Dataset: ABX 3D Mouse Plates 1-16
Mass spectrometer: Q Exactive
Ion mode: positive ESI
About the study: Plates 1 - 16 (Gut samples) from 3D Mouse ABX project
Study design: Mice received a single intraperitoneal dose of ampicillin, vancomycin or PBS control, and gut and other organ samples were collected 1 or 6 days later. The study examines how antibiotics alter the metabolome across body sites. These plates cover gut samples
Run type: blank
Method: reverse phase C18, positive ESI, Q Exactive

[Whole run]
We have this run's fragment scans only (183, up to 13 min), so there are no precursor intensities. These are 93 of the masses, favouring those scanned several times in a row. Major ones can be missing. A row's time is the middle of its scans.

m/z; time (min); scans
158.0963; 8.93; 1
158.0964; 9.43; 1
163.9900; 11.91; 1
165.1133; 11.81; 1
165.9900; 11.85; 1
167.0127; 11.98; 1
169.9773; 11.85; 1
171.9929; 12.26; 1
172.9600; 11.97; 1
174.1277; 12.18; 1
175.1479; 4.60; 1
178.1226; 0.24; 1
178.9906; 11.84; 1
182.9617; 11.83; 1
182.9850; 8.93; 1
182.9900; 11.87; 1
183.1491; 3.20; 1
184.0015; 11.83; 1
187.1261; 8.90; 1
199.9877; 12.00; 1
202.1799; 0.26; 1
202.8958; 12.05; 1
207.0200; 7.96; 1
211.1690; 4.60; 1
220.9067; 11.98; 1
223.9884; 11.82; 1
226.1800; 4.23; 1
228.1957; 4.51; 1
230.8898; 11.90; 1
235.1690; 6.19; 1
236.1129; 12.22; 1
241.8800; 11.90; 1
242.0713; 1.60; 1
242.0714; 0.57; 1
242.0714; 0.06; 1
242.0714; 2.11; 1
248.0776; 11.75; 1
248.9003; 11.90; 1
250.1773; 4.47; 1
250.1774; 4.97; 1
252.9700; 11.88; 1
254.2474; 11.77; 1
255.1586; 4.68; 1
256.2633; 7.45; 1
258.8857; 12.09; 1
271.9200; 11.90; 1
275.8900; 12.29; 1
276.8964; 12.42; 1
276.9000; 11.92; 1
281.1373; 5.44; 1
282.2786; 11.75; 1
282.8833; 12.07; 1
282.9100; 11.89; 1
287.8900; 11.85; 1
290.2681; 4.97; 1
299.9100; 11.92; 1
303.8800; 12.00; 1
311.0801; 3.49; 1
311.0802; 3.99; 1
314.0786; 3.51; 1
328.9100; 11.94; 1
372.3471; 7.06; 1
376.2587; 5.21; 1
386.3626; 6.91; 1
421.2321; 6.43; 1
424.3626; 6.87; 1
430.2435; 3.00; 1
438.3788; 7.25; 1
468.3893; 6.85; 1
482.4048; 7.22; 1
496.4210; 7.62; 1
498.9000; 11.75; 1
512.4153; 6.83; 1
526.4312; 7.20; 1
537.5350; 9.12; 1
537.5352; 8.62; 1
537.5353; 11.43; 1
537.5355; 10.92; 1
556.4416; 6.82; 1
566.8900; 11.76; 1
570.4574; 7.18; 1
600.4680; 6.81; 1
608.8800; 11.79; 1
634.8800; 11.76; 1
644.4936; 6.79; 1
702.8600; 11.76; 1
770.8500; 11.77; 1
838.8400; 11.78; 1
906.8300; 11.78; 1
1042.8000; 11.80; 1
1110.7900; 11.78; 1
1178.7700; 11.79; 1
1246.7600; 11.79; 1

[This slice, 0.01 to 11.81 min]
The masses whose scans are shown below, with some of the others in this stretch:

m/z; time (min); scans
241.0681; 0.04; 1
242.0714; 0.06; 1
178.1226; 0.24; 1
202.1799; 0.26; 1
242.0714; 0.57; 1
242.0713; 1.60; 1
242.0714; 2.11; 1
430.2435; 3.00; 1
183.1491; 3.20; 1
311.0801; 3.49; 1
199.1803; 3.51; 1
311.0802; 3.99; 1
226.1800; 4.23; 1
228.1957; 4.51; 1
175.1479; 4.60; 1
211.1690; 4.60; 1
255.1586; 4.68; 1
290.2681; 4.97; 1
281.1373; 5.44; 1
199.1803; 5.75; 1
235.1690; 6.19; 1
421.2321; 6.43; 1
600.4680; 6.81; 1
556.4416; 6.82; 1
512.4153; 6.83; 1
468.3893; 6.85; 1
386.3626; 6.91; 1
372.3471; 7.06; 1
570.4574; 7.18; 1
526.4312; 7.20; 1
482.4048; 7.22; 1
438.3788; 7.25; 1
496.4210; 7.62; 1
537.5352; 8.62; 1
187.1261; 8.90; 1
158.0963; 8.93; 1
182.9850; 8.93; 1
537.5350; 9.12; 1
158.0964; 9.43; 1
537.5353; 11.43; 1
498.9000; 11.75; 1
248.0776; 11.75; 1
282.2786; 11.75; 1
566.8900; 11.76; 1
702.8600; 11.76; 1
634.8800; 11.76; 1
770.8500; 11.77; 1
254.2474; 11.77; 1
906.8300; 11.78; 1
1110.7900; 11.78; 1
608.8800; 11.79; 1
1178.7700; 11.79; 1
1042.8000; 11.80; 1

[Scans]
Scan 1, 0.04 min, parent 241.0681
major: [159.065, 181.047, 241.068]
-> triacetin, CC(=O)OCC(COC(C)=O)OC(C)=O or a close isomer (C9H14O6, [M+Na]+). Confidence 0.96.
Ranked candidates for C9H14O6 [M+Na]+:
- triacetin, CC(=O)OCC(COC(C)=O)OC(C)=O (0.45)
- none of these (0.55)
Annotated peaks:
- 159.065 = C7H11O4+
- 181.047 = C7H10NaO4+
- 241.068 = C9H14NaO6+ precursor

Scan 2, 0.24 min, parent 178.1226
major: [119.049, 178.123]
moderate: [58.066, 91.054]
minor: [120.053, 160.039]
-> Composition C11H16NO+; not identified further. Confidence 1.00.
Ranked candidates for C11H16NO [M]+:
- (3-formylphenyl)methyl-trimethylazanium, C[N+](C)(C)Cc1cccc(C=O)c1 (0.29)
- (2-formylphenyl)methyl-trimethylazanium, C[N+](C)(C)Cc1ccccc1C=O (0.27)
- trimethyl(phenacyl)azanium, C[N+](C)(C)CC(=O)c1ccccc1 (0.16)
- (4-formylphenyl)methyl-trimethylazanium, C[N+](C)(C)Cc1ccc(C=O)cc1 (0.04)
- none of these (0.24)
Annotated peaks:
- 58.066 = C3H8N+
- 91.054 = C7H7+
- 119.049 = C8H7O+
- 178.123 = C11H16NO+ precursor

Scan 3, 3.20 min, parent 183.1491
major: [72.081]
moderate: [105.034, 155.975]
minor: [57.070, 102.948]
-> Likely formula C10H18N2O ([M+H]+, ion C10H19N2O+). Confidence 0.92.
Annotated peaks:
- 57.070 = C4H9+
- 72.081 = C4H10N+

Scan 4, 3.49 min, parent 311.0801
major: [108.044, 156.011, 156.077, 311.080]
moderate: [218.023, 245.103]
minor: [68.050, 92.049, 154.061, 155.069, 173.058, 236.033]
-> [M+H]+ of Sulfadimethoxine (C12H14N4O4S); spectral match. COc1cc(NS(=O)(=O)c2ccc(N)cc2)nc(OC)n1 The spectrum does not separate it from Sulfadoxine (COc1ncnc(NS(=O)(=O)c2ccc(N)cc2)c1OC).
Annotated peaks:
- 92.049 = C6H6N+
- 108.044 = C6H6NO+
- 154.061 = C6H8N3O2+
- 156.011 = C6H6NO2S+
- 156.077 = C6H10N3O2+
- 218.023 = C6H8N3O4S+
- 245.103 = C12H13N4O2+
- 311.080 = C12H15N4O4S+ precursor

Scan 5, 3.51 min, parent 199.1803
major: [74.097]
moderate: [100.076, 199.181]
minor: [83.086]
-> Likely formula C11H22N2O ([M+H]+, ion C11H23N2O+). Confidence 0.96.
Ranked candidates for C11H22N2O [M+H]+:
- 3-cyclohexyl-1,1-diethylurea, CCN(CC)C(=O)NC1CCCCC1 (0.20)
- none of these (0.80)
Annotated peaks:
- 74.097 = C4H12N+
- 83.086 = C6H11+
- 100.076 = C5H10NO+
- 199.181 = C11H23N2O+ precursor

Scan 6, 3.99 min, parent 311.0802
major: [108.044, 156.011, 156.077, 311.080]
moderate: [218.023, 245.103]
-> C12H14N4O4S, seen as [M+H]+. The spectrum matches Sulfadimethoxine, COc1cc(NS(=O)(=O)c2ccc(N)cc2)nc(OC)n1 (MSI level 2). Regioisomers cannot be ruled out by MS2.
Annotated peaks:
- 108.044 = C6H6NO+
- 156.011 = C6H6NO2S+ from *S(=O)(=O)c1ccc(N)cc1
- 156.077 = C6H10N3O2+ from *Nc1cc(OC)nc(OC)n1
- 218.023 = C6H8N3O4S+ from *S(=O)(=O)Nc1cc(OC)nc(OC)n1
- 245.103 = C12H13N4O2+
- 311.080 = C12H15N4O4S+ precursor

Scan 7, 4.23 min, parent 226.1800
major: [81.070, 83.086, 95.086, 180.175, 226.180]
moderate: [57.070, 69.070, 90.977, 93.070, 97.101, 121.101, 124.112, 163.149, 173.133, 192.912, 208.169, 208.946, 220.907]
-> Composition C13H24NO2+; not identified further. Confidence 1.00.
Annotated peaks:
- 57.070 = C4H9+
- 69.070 = C5H9+
- 81.070 = C6H9+
- 83.086 = C6H11+
- 93.070 = C7H9+
- 95.086 = C7H11+
- 97.101 = C7H13+
- 121.101 = C9H13+
- 124.112 = C8H14N+
- 163.149 = C12H19+
- 173.133 = C13H17+
- 180.175 = C12H22N+
- 208.169 = C13H22NO+
- 226.180 = C13H24NO2+ precursor

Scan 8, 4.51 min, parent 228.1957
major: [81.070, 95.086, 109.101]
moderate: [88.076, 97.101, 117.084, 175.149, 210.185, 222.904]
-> Composition C13H26NO2+; not identified further. Confidence 1.00.
Annotated peaks:
- 81.070 = C6H9+
- 88.076 = C4H10NO+
- 95.086 = C7H11+
- 97.101 = C7H13+
- 109.101 = C8H13+
- 175.149 = C13H19+
- 210.185 = C13H24NO+

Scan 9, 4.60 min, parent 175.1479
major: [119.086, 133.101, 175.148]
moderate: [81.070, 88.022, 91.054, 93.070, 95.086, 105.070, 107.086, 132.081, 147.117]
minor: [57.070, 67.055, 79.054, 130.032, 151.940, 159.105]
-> Composition C13H19+; not identified further. Possibly formed in the source. Confidence 1.00.
Annotated peaks:
- 57.070 = C4H9+
- 67.055 = C5H7+
- 79.054 = C6H7+
- 81.070 = C6H9+
- 91.054 = C7H7+
- 93.070 = C7H9+
- 95.086 = C7H11+
- 105.070 = C8H9+
- 107.086 = C8H11+
- 119.086 = C9H11+
- 133.101 = C10H13+
- 147.117 = C11H15+
- 175.148 = C13H19+ precursor

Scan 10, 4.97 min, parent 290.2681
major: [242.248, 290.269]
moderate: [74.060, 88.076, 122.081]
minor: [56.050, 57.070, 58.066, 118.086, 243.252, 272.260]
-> Composition C16H36NO3+; not identified further. Confidence 0.99.
Annotated peaks:
- 56.050 = C3H6N+
- 57.070 = C4H9+
- 58.066 = C3H8N+
- 74.060 = C3H8NO+
- 88.076 = C4H10NO+
- 118.086 = C5H12NO2+
- 122.081 = C4H12NO3+
- 242.248 = C15H32NO+
- 272.260 = C16H34NO2+
- 290.269 = C16H36NO3+ precursor

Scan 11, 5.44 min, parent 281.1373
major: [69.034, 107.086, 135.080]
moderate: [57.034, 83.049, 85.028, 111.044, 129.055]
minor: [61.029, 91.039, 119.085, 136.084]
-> Composition C15H21O5+; not identified further. Confidence 1.00.
Ranked candidates for C15H22O6 [M+H-H2O]+:
- Cc1ccc(C2OC(CO)C(O)C(C(O)CO)O2)cc1C (0.27)
- Cc1ccc(C2OCC(O)C(C(O)C(O)CO)O2)cc1C (0.09)
- Cc1ccc(C2OCC(O)C(C(O)C(O)CO)O2)c(C)c1 (0.07)
- none of these (0.57)
Annotated peaks:
- 57.034 = C3H5O+
- 61.029 = C2H5O2+
- 69.034 = C4H5O+
- 83.049 = C5H7O+
- 85.028 = C4H5O2+
- 91.039 = C3H7O3+
- 107.086 = C8H11+
- 111.044 = C6H7O2+
- 119.085 = C9H11+
- 129.055 = C6H9O3+
- 135.080 = C9H11O+

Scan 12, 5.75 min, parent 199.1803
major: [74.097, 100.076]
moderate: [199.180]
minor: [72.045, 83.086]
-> Likely formula C11H22N2O ([M+H]+, ion C11H23N2O+). Confidence 0.95.
Ranked candidates for C11H22N2O [M+H]+:
- 3-cyclohexyl-1,1-diethylurea, CCN(CC)C(=O)NC1CCCCC1 (0.20)
- none of these (0.80)
Annotated peaks:
- 72.045 = C3H6NO+
- 74.097 = C4H12N+
- 83.086 = C6H11+
- 100.076 = C5H10NO+
- 199.180 = C11H23N2O+ precursor

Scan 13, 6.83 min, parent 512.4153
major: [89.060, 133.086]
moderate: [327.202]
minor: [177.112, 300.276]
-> Likely formula C26H54O8 ([M+NH4]+, ion C26H58NO8+). Confidence 0.96.
Annotated peaks:
- 89.060 = C4H9O2+
- 133.086 = C6H13O3+
- 177.112 = C8H17O4+
- 327.202 = C14H31O8+

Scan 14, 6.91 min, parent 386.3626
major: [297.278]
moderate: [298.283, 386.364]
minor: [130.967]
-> Composition C23H48NO3+; not identified further. Confidence 0.95.
Annotated peaks:
- 297.278 = C19H37O2+
- 386.364 = C23H48NO3+ precursor

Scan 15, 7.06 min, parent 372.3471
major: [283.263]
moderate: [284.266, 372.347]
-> Composition C22H46NO3+; not identified further. Confidence 0.99.
Annotated peaks:
- 283.263 = C18H35O2+
- 372.347 = C22H46NO3+ precursor

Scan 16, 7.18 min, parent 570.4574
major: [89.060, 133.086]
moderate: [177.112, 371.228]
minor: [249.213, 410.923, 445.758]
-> Likely formula C29H60O9 ([M+NH4]+, ion C29H64NO9+). Confidence 0.95.
Ranked candidates for C29H60O9 [M+NH4]+:
- CCCCCCCCCCCC(C)OCCOCCOCCOCCOCCOCCOCCOCCO (0.26)
- CCCCCCCCCCCCCOCCOCCOCCOCCOCCOCCOCCOCCO (0.14)
- CCCCCCCCCCC(CC)OCCOCCOCCOCCOCCOCCOCCOCCO (in silico) (0.04)
- CCCCCCC(CCCCCC)OCCOCCOCCOCCOCCOCCOCCOCCO (in silico) (0.03)
- none of these (0.53)
Annotated peaks:
- 89.060 = C4H9O2+
- 133.086 = C6H13O3+
- 177.112 = C8H17O4+
- 371.228 = C16H35O9+

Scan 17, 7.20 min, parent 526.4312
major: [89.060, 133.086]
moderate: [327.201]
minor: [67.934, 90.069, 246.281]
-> Likely formula C27H56O8 ([M+NH4]+, ion C27H60NO8+). Confidence 0.96. Likely class: Organooxygen compounds.
Ranked candidates for C27H56O8 [M+NH4]+:
- CCCCCCCCCCCCCOCCOCCOCCOCCOCCOCCOCCO (0.19)
- CCCCCCCCCCCC(C)OCCOCCOCCOCCOCCOCCOCCO (in silico) (0.10)
- none of these (0.71)
Annotated peaks:
- 327.201 = C14H31O8+

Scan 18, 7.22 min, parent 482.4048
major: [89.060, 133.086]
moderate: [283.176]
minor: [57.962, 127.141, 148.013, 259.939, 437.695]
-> Likely formula C25H52O7 ([M+NH4]+, ion C25H56NO7+). Confidence 0.90.
Ranked candidates for C25H52O7 [M+NH4]+:
- CCCCCCCCCCCCCOCCOCCOCCOCCOCCOCCO (0.28)
- CCCCCCCCCCCC(C)OCCOCCOCCOCCOCCOCCO (in silico) (0.06)
- none of these (0.66)
Annotated peaks:
- 283.176 = C12H27O7+

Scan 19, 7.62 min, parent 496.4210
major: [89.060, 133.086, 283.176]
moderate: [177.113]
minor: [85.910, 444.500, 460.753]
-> Likely formula C26H54O7 ([M+NH4]+, ion C26H58NO7+). Confidence 0.91.
Annotated peaks:
- 283.176 = C12H27O7+

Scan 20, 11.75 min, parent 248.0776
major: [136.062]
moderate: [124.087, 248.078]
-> Best ion formula, uncertain: C10H10N5O3+. Confidence 0.58.
Annotated peaks:
- 136.062 = C5H6N5+
- 248.078 = C10H10N5O3+ precursor

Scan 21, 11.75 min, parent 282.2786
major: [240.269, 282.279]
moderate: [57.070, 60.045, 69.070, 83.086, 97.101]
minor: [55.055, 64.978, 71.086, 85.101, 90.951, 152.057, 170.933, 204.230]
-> Composition C18H36NO+; not identified further. Confidence 1.00.
Ranked candidates:
- N-[(E)-hexadec-2-enyl]acetamide, CCCCCCCCCCCCCC=CCNC(C)=O as [M+H]+ (0.44)
- N-[(2S,3R)-3-hydroxyhexadecan-2-yl]acetamide, CCCCCCCCCCCCCC(O)C(C)NC(C)=O as [M+H-H2O]+ (0.08)
- none of these (0.48)
Annotated peaks:
- 55.055 = C4H7+
- 57.070 = C4H9+
- 60.045 = C2H6NO+
- 69.070 = C5H9+
- 71.086 = C5H11+
- 83.086 = C6H11+
- 85.101 = C6H13+
- 97.101 = C7H13+
- 240.269 = C16H34N+
- 282.279 = C18H36NO+ precursor

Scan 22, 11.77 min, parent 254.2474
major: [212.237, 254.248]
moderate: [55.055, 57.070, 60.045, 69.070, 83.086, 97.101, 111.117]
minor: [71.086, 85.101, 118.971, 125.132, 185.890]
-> Composition C16H32NO+; not identified further. Confidence 1.00.
Annotated peaks:
- 55.055 = C4H7+
- 57.070 = C4H9+
- 60.045 = C2H6NO+
- 69.070 = C5H9+
- 71.086 = C5H11+
- 83.086 = C6H11+
- 85.101 = C6H13+
- 97.101 = C7H13+
- 111.117 = C8H15+
- 125.132 = C9H17+
- 212.237 = C14H30N+
- 254.248 = C16H32NO+ precursor

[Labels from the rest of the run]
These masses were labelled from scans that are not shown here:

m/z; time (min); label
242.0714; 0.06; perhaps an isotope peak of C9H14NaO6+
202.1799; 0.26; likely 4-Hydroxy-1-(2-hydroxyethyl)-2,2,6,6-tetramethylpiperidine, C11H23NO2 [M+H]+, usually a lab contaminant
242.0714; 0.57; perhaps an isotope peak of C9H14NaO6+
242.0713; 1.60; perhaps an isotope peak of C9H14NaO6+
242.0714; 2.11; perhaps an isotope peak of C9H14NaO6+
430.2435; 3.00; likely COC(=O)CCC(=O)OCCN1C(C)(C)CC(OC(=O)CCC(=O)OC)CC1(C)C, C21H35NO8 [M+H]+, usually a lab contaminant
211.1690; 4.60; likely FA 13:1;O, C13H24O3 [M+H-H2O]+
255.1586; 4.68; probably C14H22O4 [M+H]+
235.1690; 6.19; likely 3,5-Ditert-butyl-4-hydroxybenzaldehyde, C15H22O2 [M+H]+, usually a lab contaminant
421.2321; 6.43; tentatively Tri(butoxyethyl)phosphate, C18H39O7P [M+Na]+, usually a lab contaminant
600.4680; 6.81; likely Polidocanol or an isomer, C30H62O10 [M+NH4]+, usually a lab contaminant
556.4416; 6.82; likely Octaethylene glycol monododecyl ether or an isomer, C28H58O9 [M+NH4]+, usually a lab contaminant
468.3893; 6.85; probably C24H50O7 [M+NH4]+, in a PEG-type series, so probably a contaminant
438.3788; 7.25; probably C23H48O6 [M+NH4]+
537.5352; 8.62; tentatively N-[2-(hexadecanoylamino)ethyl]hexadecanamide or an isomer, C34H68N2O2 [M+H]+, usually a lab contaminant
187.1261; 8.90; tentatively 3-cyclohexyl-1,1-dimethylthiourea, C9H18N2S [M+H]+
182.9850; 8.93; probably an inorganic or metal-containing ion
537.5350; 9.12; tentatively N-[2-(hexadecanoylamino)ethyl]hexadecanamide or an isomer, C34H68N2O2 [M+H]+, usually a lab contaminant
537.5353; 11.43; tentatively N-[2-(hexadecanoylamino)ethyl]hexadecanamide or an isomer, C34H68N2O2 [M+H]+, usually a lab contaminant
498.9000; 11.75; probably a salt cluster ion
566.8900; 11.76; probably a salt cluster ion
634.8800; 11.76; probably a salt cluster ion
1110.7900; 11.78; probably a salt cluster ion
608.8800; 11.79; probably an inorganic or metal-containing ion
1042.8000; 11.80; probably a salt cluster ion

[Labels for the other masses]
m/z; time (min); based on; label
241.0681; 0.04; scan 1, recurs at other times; triacetin or an isomer, C9H14O6 [M+Na]+ (perhaps background, or a peak's tail)
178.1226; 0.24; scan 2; C11H16NO+
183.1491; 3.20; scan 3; probably C10H18N2O [M+H]+
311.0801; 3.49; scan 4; putatively Sulfadimethoxine or an isomer, C12H14N4O4S [M+H]+, often an added standard
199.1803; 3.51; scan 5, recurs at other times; probably C11H22N2O [M+H]+ (perhaps background, or a peak's tail)
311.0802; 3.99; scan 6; putatively Sulfadimethoxine, C12H14N4O4S [M+H]+, often an added standard
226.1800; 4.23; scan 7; C13H24NO2+
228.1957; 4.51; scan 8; C13H26NO2+
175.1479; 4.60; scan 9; C13H19+
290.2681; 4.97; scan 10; C16H36NO3+
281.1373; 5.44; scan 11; C15H21O5+
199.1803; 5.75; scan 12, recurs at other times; probably C11H22N2O [M+H]+ (perhaps background, or a peak's tail)
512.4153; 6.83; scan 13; probably C26H54O8 [M+NH4]+, in a PEG-type series, so probably a contaminant
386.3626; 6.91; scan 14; C23H48NO3+
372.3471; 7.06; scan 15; C22H46NO3+
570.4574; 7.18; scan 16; probably C29H60O9 [M+NH4]+
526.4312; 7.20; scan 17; probably C27H56O8 [M+NH4]+
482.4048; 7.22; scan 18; probably C25H52O7 [M+NH4]+
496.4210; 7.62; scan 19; probably C26H54O7 [M+NH4]+
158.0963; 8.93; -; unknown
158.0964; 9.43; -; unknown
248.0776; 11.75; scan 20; tentatively C10H10N5O3+
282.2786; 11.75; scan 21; C18H36NO+
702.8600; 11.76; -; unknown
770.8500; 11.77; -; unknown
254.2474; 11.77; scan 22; C16H32NO+
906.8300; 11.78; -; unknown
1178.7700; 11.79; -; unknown